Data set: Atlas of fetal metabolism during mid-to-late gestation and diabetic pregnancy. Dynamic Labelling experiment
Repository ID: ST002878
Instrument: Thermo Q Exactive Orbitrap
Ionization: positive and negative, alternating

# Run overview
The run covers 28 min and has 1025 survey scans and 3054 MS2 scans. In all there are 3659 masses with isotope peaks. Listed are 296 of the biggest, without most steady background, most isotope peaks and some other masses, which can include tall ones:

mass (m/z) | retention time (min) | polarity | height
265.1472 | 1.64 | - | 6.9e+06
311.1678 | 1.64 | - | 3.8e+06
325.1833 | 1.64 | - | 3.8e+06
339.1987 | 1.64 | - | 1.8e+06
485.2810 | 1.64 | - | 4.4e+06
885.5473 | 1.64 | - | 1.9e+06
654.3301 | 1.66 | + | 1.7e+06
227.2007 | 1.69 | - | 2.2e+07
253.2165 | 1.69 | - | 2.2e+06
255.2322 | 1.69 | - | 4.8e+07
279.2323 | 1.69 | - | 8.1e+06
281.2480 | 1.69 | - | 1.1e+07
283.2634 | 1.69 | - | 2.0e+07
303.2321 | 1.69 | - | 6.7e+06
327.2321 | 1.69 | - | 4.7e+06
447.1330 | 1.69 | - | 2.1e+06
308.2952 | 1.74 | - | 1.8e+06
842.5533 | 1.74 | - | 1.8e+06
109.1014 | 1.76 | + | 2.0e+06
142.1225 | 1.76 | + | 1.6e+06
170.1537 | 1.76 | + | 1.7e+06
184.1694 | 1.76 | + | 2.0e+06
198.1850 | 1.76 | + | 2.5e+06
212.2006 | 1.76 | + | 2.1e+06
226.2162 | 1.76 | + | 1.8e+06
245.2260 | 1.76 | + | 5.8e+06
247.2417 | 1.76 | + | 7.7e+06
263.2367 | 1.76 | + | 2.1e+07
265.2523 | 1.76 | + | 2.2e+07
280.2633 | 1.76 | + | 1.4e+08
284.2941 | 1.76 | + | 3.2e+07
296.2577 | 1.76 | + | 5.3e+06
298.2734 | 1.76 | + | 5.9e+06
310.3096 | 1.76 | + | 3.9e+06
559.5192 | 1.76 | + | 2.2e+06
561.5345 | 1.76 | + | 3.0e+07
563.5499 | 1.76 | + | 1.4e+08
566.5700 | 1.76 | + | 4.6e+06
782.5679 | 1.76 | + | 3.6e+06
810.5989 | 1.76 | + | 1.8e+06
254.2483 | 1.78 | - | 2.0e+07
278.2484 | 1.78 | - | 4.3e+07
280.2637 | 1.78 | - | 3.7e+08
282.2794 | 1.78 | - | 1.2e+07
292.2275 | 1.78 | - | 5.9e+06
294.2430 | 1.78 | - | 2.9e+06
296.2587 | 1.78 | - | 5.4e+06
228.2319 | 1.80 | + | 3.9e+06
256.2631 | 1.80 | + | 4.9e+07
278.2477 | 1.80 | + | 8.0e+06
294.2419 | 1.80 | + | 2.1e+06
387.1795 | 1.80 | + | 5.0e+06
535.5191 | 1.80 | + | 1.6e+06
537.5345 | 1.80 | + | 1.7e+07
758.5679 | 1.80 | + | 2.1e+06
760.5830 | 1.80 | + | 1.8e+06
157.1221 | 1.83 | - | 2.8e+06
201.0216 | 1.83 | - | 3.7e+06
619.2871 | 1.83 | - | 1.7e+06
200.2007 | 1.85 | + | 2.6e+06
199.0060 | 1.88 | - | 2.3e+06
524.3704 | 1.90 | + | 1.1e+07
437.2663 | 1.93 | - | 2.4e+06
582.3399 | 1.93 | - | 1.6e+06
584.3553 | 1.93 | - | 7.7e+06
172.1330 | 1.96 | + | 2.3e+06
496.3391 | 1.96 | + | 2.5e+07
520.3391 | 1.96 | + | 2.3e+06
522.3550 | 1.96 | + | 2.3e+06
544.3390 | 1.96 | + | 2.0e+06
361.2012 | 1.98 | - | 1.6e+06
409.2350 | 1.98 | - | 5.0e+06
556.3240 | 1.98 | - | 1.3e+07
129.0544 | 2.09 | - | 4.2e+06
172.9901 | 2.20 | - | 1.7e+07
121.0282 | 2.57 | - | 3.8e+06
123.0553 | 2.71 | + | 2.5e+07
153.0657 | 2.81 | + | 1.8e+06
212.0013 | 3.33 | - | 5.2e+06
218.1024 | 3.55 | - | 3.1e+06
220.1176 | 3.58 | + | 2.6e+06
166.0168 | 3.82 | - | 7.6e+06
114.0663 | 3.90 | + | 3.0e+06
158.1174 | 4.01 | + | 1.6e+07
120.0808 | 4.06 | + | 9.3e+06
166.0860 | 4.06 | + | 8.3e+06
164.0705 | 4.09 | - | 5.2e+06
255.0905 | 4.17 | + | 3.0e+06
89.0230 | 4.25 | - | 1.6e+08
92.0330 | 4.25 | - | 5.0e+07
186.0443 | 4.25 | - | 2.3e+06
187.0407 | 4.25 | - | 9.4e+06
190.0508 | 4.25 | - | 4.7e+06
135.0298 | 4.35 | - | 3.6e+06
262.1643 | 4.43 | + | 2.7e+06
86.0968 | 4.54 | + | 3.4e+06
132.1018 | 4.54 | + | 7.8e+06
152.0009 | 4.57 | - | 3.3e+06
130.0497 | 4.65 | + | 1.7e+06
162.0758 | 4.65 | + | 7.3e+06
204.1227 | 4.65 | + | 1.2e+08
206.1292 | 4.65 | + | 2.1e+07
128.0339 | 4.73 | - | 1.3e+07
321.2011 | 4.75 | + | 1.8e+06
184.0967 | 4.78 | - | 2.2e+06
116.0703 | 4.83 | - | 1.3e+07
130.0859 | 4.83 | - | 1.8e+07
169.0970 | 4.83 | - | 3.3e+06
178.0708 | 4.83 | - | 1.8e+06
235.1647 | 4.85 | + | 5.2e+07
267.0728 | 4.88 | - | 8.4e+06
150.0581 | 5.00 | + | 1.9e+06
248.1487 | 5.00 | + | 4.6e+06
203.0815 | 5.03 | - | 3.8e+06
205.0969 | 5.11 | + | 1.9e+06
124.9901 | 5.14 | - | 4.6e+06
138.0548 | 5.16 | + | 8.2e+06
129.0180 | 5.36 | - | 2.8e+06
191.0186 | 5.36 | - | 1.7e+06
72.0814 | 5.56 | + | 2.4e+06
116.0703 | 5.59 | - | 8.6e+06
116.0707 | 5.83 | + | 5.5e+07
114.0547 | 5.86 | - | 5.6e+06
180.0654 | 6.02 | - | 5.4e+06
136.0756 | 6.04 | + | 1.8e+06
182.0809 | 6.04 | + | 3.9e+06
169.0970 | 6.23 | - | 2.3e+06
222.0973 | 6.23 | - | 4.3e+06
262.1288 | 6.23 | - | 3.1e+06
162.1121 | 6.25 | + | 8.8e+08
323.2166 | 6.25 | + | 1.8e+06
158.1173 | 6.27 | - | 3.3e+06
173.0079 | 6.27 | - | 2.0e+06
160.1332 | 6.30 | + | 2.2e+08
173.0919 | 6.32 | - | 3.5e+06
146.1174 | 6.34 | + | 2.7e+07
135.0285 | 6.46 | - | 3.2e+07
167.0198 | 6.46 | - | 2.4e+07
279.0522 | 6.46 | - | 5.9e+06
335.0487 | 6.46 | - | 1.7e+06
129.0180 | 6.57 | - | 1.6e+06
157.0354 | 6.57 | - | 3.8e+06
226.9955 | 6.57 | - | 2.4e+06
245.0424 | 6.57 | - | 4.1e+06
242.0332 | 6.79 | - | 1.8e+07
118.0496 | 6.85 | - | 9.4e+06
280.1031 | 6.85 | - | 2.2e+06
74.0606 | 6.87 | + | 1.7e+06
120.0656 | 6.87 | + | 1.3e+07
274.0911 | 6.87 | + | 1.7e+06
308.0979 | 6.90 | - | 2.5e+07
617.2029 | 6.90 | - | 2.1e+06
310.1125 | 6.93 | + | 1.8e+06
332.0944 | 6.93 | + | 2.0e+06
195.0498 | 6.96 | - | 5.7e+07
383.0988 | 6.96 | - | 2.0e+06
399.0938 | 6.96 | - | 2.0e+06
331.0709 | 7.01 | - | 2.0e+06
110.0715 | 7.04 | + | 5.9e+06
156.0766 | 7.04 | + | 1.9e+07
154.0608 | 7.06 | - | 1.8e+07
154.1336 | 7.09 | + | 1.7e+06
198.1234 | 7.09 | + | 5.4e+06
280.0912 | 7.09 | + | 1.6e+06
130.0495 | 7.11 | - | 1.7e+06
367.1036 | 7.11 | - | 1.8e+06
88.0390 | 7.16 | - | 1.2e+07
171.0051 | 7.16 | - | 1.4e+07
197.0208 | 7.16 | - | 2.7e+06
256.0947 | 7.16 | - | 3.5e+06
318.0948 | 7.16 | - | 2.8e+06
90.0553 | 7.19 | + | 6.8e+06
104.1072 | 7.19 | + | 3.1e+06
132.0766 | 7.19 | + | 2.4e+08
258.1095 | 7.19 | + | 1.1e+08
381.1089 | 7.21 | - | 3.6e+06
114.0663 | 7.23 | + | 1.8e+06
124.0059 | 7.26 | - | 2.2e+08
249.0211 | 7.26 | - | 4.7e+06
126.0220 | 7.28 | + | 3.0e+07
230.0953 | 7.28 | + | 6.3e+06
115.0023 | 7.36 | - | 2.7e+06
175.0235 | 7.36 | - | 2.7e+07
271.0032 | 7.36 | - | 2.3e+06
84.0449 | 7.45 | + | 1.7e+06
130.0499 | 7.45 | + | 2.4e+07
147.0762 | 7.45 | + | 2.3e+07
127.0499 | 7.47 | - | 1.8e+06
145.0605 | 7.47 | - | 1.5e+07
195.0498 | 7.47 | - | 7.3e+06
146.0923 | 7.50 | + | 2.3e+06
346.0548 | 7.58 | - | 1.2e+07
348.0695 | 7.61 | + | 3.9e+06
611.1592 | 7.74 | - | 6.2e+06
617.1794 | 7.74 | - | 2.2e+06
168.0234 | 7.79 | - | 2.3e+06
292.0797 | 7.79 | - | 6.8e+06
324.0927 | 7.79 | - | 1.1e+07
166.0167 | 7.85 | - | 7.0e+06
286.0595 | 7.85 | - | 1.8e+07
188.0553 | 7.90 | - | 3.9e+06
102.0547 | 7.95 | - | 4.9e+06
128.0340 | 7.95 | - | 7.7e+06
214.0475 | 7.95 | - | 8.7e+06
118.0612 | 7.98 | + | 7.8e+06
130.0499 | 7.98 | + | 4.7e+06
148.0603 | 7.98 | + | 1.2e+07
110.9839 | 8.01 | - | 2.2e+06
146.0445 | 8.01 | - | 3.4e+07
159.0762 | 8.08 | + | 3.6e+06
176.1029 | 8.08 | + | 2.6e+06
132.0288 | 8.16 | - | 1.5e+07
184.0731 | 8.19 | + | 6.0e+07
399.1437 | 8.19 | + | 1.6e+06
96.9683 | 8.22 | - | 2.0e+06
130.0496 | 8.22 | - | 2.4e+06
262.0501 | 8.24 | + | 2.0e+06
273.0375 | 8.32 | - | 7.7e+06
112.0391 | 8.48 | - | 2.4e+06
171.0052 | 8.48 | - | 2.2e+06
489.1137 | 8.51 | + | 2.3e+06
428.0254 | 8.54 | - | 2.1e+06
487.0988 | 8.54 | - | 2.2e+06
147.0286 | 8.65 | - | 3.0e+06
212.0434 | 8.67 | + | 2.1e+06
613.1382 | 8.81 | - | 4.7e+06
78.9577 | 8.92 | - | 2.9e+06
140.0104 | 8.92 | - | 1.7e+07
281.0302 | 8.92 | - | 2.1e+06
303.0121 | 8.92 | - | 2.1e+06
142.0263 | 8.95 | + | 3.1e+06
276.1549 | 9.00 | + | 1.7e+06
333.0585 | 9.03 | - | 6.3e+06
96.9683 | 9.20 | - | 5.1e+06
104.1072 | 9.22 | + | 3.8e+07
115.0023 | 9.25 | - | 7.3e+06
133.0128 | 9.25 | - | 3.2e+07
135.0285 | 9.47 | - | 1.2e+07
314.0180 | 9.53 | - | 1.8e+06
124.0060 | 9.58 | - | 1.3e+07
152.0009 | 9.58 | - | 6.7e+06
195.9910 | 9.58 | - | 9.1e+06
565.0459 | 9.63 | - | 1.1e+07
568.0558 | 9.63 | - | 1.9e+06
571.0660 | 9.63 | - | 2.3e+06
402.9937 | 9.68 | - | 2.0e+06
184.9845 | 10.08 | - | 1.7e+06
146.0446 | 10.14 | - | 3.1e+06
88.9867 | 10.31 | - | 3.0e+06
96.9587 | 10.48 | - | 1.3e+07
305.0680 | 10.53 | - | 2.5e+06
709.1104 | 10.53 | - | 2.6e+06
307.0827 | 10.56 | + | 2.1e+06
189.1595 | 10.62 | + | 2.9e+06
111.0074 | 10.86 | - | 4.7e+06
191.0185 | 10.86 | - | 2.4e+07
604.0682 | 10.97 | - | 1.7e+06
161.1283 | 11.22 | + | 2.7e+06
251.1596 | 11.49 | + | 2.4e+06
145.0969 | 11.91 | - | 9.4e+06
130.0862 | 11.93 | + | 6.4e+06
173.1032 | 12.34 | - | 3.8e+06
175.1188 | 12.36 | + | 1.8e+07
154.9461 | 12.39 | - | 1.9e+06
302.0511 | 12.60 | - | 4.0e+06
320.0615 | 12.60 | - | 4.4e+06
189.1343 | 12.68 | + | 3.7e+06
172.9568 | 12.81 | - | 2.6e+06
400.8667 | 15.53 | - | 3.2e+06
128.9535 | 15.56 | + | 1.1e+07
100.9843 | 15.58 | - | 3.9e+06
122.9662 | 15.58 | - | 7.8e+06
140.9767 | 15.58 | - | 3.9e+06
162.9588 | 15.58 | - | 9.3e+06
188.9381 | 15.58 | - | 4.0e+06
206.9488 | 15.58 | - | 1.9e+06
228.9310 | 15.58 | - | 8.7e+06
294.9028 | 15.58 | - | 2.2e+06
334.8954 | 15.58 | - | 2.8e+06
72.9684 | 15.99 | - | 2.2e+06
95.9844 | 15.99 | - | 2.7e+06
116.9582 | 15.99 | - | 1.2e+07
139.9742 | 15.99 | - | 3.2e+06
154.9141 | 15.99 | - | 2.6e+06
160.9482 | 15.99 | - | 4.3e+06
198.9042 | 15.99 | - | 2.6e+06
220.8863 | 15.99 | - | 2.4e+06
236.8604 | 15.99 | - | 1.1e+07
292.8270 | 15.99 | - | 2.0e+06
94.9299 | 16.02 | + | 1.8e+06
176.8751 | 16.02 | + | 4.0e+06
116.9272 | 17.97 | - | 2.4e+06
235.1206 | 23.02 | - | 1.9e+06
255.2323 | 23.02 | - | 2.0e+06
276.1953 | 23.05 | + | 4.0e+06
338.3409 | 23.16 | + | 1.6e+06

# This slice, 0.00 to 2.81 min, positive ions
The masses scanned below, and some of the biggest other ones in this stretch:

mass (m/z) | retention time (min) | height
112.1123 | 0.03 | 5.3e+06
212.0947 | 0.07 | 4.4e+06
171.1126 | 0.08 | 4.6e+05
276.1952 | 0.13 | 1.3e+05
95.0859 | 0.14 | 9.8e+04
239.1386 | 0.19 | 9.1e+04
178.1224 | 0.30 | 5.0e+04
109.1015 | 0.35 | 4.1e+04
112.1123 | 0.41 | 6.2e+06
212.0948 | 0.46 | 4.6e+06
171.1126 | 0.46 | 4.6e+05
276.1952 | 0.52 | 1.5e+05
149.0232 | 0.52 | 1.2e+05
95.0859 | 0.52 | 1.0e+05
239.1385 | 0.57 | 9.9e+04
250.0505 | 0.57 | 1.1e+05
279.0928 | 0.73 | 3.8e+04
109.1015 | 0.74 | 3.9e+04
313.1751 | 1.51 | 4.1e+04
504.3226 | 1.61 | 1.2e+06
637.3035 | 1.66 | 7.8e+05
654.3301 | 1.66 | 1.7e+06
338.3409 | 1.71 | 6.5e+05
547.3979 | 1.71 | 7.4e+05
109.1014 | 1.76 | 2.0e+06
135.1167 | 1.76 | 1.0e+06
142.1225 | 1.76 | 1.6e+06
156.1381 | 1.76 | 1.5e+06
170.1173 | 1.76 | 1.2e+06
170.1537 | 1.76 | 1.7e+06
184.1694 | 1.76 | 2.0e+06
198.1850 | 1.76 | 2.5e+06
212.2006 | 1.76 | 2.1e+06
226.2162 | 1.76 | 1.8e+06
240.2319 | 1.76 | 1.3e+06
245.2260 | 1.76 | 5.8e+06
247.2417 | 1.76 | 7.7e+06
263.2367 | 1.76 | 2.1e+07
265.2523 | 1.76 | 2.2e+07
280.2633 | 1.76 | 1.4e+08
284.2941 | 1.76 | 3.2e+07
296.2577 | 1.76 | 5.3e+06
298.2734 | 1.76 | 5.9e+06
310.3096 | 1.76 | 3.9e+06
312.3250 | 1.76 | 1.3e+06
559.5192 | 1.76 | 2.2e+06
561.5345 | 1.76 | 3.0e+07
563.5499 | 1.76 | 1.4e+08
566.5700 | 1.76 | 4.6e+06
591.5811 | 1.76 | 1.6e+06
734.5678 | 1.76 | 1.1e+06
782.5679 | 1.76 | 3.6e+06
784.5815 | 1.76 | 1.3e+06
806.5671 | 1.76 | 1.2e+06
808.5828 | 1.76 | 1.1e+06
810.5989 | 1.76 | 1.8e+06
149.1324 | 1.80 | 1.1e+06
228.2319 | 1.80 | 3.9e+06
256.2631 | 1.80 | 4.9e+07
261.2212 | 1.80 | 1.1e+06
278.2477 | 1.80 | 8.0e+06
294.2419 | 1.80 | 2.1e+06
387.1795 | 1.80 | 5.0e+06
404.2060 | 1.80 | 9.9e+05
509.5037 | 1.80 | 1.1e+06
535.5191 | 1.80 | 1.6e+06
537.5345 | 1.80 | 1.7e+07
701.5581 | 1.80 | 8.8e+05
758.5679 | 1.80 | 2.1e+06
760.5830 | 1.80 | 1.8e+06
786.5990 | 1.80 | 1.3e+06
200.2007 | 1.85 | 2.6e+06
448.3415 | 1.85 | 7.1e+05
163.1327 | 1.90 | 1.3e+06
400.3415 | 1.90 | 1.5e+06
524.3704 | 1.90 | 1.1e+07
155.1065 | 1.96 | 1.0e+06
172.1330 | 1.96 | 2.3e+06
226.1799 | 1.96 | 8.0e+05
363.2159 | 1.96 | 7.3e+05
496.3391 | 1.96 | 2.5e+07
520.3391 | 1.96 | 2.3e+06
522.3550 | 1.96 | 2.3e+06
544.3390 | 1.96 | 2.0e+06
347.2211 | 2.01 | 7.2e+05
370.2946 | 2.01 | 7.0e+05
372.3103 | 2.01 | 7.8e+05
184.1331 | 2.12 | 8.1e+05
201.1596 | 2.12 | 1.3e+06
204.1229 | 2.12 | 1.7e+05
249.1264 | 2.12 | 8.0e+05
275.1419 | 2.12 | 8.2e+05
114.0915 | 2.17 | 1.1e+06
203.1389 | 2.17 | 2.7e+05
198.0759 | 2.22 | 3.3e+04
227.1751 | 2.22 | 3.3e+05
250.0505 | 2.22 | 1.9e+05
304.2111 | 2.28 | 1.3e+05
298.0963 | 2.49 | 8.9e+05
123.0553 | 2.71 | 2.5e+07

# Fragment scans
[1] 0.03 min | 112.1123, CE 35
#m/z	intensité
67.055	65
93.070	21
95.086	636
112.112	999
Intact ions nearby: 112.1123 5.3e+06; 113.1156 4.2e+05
Peaks explained: 95.086 C7H11+, 67.055 C5H7+. Composition C7H14N+; not identified further.

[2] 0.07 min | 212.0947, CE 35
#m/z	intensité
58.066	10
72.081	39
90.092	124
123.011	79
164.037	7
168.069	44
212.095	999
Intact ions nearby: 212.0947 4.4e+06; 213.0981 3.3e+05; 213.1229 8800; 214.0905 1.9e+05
Composition C7H18NO4S+; not identified further.

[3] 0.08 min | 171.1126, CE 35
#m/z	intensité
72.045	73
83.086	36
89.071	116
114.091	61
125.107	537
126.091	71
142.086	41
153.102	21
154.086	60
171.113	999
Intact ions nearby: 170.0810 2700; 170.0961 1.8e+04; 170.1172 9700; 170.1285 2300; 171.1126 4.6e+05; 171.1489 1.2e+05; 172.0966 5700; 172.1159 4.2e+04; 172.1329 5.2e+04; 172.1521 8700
Composition C8H15N2O2+; not identified further.

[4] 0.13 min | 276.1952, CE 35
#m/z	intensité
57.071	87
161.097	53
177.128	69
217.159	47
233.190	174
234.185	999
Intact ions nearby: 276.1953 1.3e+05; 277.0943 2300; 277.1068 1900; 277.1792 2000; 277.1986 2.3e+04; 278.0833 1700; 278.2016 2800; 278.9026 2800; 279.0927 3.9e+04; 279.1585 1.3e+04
Composition C17H26NO2+; not identified further.
Possible structures for C17H25NO2 [M+H]+ (probability):
- CC(C)(C)c1cc(C2CC(=O)N2)cc(C(C)(C)C)c1O (in silico) (0.10)
- 3-(3,5-ditert-butyl-2-hydroxyphenyl)prop-2-enamide, CC(C)(C)c1cc(C=CC(N)=O)c(O)c(C(C)(C)C)c1 (0.03)
- not listed (0.87)

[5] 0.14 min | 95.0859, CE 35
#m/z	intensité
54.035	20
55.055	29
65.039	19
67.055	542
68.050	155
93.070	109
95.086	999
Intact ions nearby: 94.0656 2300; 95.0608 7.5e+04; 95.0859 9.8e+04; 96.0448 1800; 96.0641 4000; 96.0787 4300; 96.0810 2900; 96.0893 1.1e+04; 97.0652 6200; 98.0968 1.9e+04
Peaks explained: 67.055 C5H7+, 55.055 C4H7+. Composition C7H11+; not identified further.

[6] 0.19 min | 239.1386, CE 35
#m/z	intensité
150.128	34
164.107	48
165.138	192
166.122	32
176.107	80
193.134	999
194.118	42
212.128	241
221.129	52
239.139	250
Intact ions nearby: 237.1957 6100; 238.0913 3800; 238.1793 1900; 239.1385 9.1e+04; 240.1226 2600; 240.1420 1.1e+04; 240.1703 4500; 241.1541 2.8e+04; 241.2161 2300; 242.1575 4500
Composition C12H19N2O3+; not identified further.
Possible structures for C12H18N2O3 [M+H]+ (probability):
- O=C(O)C1C2CNCC(C2)C2CCCC(=O)N21 (0.04)
- 2-amino-6-(2-formyl-5-methylpyrrol-1-yl)hexanoic acid, Cc1ccc(C=O)n1CCCCC(N)C(=O)O (in silico) (0.04)
- O=C(O)C1CC2(CN1)CC1(CCCC1)NC2=O (0.03)
- not listed (0.89)

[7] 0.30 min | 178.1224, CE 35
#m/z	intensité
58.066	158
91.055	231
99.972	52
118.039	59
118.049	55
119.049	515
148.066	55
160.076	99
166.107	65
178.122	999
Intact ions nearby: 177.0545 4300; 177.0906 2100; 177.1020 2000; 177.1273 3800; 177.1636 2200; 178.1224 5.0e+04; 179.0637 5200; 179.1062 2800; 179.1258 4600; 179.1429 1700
Likely formula C11H15NO ([M+H]+, ion C11H16NO+). This scan alone may not settle the call.

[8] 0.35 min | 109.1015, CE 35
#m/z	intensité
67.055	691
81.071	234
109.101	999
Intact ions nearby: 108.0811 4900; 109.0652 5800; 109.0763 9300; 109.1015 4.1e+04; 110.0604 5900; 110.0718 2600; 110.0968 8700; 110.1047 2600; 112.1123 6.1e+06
Assigned ions: 81.071 C6H9+, 67.055 C5H7+. Composition C8H13+; not identified further.

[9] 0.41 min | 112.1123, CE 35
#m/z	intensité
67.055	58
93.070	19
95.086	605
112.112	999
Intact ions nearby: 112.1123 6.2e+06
Composition C7H14N+; not identified further.

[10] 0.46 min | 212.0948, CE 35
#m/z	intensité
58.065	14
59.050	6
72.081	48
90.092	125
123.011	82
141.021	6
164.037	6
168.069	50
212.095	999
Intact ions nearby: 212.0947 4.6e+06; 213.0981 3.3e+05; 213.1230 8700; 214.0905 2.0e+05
Peaks explained: 168.069 C5H14NO3S+, 123.011 C3H7O3S+, 90.092 C4H12NO+, 72.081 C4H10N+. Composition C7H18NO4S+; not identified further.

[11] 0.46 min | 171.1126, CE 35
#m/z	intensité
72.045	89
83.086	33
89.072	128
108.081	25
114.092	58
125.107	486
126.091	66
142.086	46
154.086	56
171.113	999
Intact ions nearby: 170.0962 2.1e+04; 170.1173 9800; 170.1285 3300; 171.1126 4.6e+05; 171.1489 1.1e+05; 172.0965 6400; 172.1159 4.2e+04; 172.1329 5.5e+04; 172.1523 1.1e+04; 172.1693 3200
Composition C8H15N2O2+; not identified further.

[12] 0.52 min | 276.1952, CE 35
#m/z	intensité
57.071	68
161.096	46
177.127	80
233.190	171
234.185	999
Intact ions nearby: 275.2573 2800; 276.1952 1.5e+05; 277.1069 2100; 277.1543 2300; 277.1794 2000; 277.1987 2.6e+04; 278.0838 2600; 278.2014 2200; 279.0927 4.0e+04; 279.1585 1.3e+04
Composition C17H26NO2+; not identified further.

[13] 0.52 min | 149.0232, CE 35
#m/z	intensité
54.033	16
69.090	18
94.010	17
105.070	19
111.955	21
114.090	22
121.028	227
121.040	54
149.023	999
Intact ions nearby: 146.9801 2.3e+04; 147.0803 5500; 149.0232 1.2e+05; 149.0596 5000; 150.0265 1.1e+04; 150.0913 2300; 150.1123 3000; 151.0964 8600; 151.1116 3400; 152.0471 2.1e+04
Best ion formula, uncertain: C8H5O3+.

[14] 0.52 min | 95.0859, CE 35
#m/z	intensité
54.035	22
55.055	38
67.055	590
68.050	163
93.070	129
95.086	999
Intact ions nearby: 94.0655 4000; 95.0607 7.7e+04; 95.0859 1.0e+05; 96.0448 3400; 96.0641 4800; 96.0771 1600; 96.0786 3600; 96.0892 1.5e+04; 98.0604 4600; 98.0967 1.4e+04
Peaks explained: 67.055 C5H7+, 55.055 C4H7+. Composition C7H11+; not identified further.

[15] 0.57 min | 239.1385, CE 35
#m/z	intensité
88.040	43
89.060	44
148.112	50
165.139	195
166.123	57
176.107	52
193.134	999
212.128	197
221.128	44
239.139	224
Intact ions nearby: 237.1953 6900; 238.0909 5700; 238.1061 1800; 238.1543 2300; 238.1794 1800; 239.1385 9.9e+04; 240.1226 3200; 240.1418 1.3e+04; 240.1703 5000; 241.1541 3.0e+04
Composition C12H19N2O3+; not identified further. Class: Carboxylic acids and derivatives.
Possible structures for C12H18N2O3 [M+H]+ (probability):
- O=C(O)C1C2CNCC(C2)C2CCCC(=O)N21 (0.04)
- 2-amino-6-(2-formyl-5-methylpyrrol-1-yl)hexanoic acid, Cc1ccc(C=O)n1CCCCC(N)C(=O)O (in silico) (0.04)
- O=C(O)C1CC2(CN1)CC1(CCCC1)NC2=O (0.03)
- not listed (0.89)

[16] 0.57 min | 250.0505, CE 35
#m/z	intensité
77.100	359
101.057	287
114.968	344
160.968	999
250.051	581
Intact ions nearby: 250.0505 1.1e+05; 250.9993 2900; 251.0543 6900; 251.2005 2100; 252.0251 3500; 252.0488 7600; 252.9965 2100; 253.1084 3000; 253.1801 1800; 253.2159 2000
Composition C7H17KNO4S+; not identified further. Another ion of the same compound would help confirm this.

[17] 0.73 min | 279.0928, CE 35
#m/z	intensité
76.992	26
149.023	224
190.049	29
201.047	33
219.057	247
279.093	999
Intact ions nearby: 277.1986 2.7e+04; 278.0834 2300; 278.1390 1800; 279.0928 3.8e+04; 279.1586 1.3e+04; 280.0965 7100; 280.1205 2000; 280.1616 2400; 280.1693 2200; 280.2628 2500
Best ion formula, uncertain: C18H16OP+. This spectrum alone may not be enough to confirm it.

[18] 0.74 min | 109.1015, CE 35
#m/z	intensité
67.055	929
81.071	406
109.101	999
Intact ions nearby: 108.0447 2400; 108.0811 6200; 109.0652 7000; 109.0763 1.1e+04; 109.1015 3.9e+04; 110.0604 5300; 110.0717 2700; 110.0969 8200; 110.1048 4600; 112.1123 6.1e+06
Composition C8H13+; not identified further.

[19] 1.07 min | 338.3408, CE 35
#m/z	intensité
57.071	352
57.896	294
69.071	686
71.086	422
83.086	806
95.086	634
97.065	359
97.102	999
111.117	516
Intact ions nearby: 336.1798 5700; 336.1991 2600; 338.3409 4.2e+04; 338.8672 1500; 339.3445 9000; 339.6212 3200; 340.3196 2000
Peaks explained: 97.102 C7H13+, 83.086 C6H11+. Composition C22H44NO+; not identified further.

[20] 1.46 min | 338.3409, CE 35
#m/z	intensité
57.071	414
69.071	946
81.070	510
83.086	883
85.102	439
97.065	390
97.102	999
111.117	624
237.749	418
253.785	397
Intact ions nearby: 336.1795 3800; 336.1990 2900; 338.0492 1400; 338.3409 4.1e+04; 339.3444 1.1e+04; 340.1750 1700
Composition C22H44NO+; not identified further.

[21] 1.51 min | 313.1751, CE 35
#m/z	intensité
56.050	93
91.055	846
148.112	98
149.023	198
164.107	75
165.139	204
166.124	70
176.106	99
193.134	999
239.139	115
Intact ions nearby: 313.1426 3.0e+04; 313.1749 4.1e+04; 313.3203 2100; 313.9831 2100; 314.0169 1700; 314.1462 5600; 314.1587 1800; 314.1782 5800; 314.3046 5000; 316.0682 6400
Formula candidates: C15H25N2O5+, score 0.87. If right, neutral C15H24N2O5, [M+H]+. Small ions: 166.124 C10H16NO+, 165.139 C10H17N2+, 148.112 C10H14N+, 91.055 C7H7+, 56.050 C3H6N+.

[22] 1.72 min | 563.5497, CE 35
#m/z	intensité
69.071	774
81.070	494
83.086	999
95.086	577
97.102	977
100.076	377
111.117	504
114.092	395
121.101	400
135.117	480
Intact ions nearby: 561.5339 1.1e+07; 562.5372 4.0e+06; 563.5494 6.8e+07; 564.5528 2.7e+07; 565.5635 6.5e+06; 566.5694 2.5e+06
Fragment formulas: 97.102 C7H13+, 83.086 C6H11+, 69.071 C5H9+. Composition C36H71N2O2+; not identified further.

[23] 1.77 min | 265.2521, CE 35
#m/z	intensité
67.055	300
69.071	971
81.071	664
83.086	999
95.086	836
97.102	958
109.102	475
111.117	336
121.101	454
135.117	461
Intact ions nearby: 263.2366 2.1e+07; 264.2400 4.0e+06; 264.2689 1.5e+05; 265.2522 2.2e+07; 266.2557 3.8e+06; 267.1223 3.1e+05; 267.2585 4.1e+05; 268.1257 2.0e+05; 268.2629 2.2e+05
Composition C18H33O+; not identified further.

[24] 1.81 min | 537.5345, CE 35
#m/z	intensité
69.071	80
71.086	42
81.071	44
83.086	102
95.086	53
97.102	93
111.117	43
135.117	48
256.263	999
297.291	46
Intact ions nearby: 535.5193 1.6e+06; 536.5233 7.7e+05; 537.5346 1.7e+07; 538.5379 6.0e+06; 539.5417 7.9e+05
Peaks explained: 256.263 C16H34NO+, 97.102 C7H13+, 83.086 C6H11+, 69.071 C5H9+. Composition C34H69N2O2+; not identified further. Class: Fatty Acyls.

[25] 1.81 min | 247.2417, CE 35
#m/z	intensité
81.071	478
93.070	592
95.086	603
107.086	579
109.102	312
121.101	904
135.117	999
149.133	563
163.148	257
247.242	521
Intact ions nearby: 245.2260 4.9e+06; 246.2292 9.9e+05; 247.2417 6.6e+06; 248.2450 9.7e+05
Composition C18H31+; not identified further.

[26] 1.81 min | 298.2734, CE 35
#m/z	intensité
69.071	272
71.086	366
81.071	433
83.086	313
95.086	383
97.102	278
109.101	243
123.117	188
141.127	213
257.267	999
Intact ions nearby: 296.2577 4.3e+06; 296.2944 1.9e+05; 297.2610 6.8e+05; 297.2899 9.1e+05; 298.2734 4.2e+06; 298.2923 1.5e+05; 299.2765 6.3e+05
Best ion formula, uncertain: C18H36NO2+.

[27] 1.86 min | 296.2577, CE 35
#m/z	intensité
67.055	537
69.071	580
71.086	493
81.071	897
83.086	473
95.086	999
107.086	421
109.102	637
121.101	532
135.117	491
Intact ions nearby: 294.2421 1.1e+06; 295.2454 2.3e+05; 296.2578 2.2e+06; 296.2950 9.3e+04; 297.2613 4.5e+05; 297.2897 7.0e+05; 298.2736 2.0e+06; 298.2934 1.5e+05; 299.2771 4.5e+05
Composition C18H34NO2+; not identified further.

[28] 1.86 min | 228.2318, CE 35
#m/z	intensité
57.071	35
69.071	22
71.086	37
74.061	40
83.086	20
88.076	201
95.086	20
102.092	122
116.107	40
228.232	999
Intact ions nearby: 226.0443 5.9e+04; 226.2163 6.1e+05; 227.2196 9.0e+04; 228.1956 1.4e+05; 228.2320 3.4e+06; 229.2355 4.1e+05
Peaks explained: 116.107 C6H14NO+, 102.092 C5H12NO+, 88.076 C4H10NO+, 74.061 C3H8NO+, 71.086 C5H11+, 57.071 C4H9+. [M+H]+ of C14H29NO: Tetradecanamide, CCCCCCCCCCCCCC(N)=O, or an isomer much like it.

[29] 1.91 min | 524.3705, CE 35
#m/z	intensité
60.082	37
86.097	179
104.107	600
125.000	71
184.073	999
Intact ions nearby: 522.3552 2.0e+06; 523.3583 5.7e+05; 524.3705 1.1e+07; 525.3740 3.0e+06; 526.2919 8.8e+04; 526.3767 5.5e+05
Lipid: LPC 18:0 (C26H54NO7P, [M+H]+). The spectrum gives chain length, not branching or attachment site.

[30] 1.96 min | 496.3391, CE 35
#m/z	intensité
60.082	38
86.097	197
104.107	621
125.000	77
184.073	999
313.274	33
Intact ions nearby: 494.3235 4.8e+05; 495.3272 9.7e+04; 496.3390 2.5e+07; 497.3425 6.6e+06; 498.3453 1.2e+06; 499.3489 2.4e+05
Level 3: LPC 16:0 | C24H50NO7P | [M+H]+. Branching and the place of the chain on the backbone are not determined.

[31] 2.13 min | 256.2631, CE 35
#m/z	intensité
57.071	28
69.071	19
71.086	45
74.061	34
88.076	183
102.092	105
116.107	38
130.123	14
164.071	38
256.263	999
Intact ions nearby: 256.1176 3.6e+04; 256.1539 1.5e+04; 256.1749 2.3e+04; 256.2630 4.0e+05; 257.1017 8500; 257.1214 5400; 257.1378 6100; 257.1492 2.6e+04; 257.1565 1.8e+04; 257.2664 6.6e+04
[M+H]+ of C16H33NO; probably Palmitamide, CCCCCCCCCCCCCCCC(N)=O or a near isomer.

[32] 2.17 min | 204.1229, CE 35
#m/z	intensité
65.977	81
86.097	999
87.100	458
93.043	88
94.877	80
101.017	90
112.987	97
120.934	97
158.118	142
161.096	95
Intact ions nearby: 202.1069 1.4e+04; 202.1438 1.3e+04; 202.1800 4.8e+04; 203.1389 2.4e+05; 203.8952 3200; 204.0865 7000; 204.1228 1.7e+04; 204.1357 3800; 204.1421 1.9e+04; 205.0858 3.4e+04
Composition C9H18NO4+; not identified further.

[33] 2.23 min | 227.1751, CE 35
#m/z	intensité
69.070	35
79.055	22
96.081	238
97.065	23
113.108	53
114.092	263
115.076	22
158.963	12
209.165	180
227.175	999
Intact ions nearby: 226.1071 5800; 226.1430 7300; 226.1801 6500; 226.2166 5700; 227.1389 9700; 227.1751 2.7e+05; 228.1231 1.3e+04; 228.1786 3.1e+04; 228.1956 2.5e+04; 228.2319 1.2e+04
Fragments: 209.165 C12H21N2O+, 114.092 C6H12NO+, 113.108 C6H13N2+, 97.065 C6H9O+, 96.081 C6H10N+, 69.070 C5H9+. Composition C12H23N2O2+; not identified further.

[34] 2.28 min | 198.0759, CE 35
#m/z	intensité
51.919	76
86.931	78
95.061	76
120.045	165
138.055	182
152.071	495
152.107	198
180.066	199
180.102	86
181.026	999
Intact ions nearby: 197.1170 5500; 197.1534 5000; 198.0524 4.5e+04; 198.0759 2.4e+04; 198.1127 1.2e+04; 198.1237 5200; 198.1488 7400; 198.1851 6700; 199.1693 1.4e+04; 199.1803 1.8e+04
Assigned product ions: 180.066 C9H10NO3+, 152.071 C8H10NO2+, 138.055 C7H8NO2+, 120.045 C7H6NO+. Composition C9H12NO4+; not identified further. Much of the strong signal is not assigned to this ion. The spectrum may be mixed.

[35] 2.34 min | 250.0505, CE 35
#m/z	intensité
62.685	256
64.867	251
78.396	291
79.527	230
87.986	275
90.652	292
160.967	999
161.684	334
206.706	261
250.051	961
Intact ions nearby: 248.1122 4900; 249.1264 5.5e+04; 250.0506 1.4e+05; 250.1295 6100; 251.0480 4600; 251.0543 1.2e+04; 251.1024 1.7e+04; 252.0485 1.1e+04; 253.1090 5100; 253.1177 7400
Composition C7H17KNO4S+; not identified further. Another ion of the same compound would help confirm this. Much of the strong signal is not assigned to this ion.

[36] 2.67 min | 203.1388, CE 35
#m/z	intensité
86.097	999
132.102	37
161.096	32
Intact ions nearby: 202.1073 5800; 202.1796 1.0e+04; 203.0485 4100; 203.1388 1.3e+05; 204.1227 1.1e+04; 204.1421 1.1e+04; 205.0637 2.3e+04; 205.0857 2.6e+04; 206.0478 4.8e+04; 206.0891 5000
Composition C9H19N2O3+; not identified further. Class: Carboxylic acids and derivatives.

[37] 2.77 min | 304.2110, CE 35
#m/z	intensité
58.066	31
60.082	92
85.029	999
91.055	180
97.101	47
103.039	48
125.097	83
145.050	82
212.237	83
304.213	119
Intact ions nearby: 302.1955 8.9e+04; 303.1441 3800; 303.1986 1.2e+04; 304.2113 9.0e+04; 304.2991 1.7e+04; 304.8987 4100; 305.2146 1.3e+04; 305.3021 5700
Fragment formulas: 145.050 C6H9O4+, 125.097 C8H13O+, 103.039 C4H7O3+, 91.055 C7H7+, 85.029 C4H5O2+, 60.082 C3H10N+. Level 3: CAR 8:0;O | C15H29NO5 | [M+H]+.

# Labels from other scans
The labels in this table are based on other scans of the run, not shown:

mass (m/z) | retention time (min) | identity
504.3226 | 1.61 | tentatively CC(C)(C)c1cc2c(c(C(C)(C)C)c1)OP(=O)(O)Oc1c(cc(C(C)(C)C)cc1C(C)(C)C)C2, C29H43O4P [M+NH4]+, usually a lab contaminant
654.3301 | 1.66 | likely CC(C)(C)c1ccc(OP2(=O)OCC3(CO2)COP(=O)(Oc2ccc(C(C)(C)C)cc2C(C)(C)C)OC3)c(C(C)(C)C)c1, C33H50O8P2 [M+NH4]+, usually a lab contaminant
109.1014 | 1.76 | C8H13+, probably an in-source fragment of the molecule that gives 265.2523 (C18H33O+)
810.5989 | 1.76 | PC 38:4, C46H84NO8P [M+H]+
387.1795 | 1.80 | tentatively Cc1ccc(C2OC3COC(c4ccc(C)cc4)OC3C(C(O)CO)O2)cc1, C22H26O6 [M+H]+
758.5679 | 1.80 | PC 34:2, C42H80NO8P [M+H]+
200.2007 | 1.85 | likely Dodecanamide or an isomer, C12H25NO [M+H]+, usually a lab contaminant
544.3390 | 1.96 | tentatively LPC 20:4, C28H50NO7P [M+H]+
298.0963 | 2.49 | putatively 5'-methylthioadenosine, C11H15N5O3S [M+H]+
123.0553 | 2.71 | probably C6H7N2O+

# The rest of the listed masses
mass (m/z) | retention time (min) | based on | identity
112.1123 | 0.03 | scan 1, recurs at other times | C7H14N+ (perhaps background, or a peak's tail)
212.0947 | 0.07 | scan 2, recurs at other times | C7H18NO4S+ (perhaps background, or a peak's tail)
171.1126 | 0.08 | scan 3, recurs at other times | C8H15N2O2+ (perhaps background, or a peak's tail)
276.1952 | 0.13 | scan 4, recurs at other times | C17H26NO2+ (perhaps background, or a peak's tail)
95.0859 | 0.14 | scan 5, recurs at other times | C7H11+ (perhaps background, or a peak's tail)
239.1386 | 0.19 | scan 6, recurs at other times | C12H19N2O3+ (perhaps background, or a peak's tail)
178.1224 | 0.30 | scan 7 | probably C11H15NO [M+H]+
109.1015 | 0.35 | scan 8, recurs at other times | C8H13+ (perhaps background, or a peak's tail)
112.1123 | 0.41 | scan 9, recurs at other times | C7H14N+ (perhaps background, or a peak's tail)
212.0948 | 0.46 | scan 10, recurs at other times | C7H18NO4S+ (perhaps background, or a peak's tail)
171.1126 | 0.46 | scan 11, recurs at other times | C8H15N2O2+ (perhaps background, or a peak's tail)
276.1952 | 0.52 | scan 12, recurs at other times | C17H26NO2+ (perhaps background, or a peak's tail)
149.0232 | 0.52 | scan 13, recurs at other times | tentatively C8H5O3+ (perhaps background, or a peak's tail)
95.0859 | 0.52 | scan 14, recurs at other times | C7H11+ (perhaps background, or a peak's tail)
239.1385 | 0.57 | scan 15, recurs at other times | C12H19N2O3+ (perhaps background, or a peak's tail)
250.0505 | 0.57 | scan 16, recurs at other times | probably C7H17KNO4S+ (perhaps background, or a peak's tail)
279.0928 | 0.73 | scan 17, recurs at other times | tentatively C18H16OP+ (perhaps background, or a peak's tail)
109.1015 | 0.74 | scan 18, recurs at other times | C8H13+ (perhaps background, or a peak's tail)
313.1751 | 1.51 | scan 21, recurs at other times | unknown (perhaps background, or a peak's tail)
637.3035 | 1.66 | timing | probably [M+H]+ of the molecule that gives 654.3301 (C33H50O8P2), usually a lab contaminant
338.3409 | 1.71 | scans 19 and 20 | C22H44NO+
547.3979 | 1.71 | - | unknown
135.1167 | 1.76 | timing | probably an in-source fragment of the molecule that gives 563.5499 (C36H71N2O2+)
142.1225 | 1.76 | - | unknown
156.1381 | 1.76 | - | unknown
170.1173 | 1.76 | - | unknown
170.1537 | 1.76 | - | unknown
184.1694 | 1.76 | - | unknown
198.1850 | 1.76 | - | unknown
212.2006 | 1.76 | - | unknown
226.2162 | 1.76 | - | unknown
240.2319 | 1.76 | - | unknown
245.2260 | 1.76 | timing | probably [M+H-2H2O]+ of the molecule that gives 298.2734 (tentatively C18H32O2)
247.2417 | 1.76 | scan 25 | C18H31+
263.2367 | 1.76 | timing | probably [M+H-H2O]+ of the molecule that gives 298.2734 (tentatively C18H32O2)
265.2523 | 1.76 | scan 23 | C18H33O+
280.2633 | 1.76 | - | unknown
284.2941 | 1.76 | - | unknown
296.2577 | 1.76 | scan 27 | C18H34NO2+
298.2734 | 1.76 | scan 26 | tentatively C18H36NO2+, which with 263.2367 and 245.2260 fits [M+NH4]+ of C18H32O2
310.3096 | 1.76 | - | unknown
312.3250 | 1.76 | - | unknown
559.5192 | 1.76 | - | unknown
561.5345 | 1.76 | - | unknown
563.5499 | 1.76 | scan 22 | C36H71N2O2+
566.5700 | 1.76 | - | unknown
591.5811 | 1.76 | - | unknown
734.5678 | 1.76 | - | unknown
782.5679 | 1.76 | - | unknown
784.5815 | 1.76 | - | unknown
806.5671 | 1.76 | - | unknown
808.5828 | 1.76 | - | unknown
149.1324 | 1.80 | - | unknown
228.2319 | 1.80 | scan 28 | Tetradecanamide or an isomer, C14H29NO [M+H]+, usually a lab contaminant
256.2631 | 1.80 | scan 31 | likely Palmitamide or an isomer, C16H33NO [M+H]+, usually a lab contaminant
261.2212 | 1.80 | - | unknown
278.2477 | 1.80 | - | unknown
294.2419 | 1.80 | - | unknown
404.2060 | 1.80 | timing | probably [M+NH4]+ of the molecule that gives 387.1795 (C22H26O6)
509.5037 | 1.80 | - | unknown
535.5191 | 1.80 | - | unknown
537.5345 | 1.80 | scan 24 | C34H69N2O2+
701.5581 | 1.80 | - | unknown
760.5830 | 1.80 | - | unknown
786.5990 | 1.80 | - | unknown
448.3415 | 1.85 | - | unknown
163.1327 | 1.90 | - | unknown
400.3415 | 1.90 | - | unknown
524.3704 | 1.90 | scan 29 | LPC 18:0, C26H54NO7P [M+H]+
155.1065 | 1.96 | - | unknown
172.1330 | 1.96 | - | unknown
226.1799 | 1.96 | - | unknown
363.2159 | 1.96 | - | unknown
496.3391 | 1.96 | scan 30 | LPC 16:0, C24H50NO7P [M+H]+
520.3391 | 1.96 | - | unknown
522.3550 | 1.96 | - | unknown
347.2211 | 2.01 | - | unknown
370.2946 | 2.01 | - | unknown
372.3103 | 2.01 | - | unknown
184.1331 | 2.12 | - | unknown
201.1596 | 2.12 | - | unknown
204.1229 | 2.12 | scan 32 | C9H18NO4+
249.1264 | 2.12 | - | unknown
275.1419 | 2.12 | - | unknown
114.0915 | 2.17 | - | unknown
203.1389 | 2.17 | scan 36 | C9H19N2O3+
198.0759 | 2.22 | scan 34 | probably C9H12NO4+ (the spectrum may be mixed)
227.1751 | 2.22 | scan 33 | C12H23N2O2+
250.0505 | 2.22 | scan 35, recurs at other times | probably C7H17KNO4S+ (the spectrum may be mixed) (perhaps background, or a peak's tail)
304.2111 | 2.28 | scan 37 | CAR 8:0;O, C15H29NO5 [M+H]+

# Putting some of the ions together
- At 1.66 min, 2 masses probably come from one molecule, likely CC(C)(C)c1ccc(OP2(=O)OCC3(CO2)COP(=O)(Oc2ccc(C(C)(C)C)cc2C(C)(C)C)OC3)c(C(C)(C)C)c1 (C33H50O8P2), usually a lab contaminant: 654.3301 [M+NH4]+ and 637.3035 [M+H]+.
- At 1.76 min, 3 masses probably come from one molecule, C18H32O2: 298.2734 [M+NH4]+, 263.2367 [M+H-H2O]+ and 245.2260 [M+H-2H2O]+.
- At 1.80 min, 2 masses probably come from one molecule, tentatively Cc1ccc(C2OC3COC(c4ccc(C)cc4)OC3C(C(O)CO)O2)cc1 (C22H26O6): 387.1795 [M+H]+ and 404.2060 [M+NH4]+.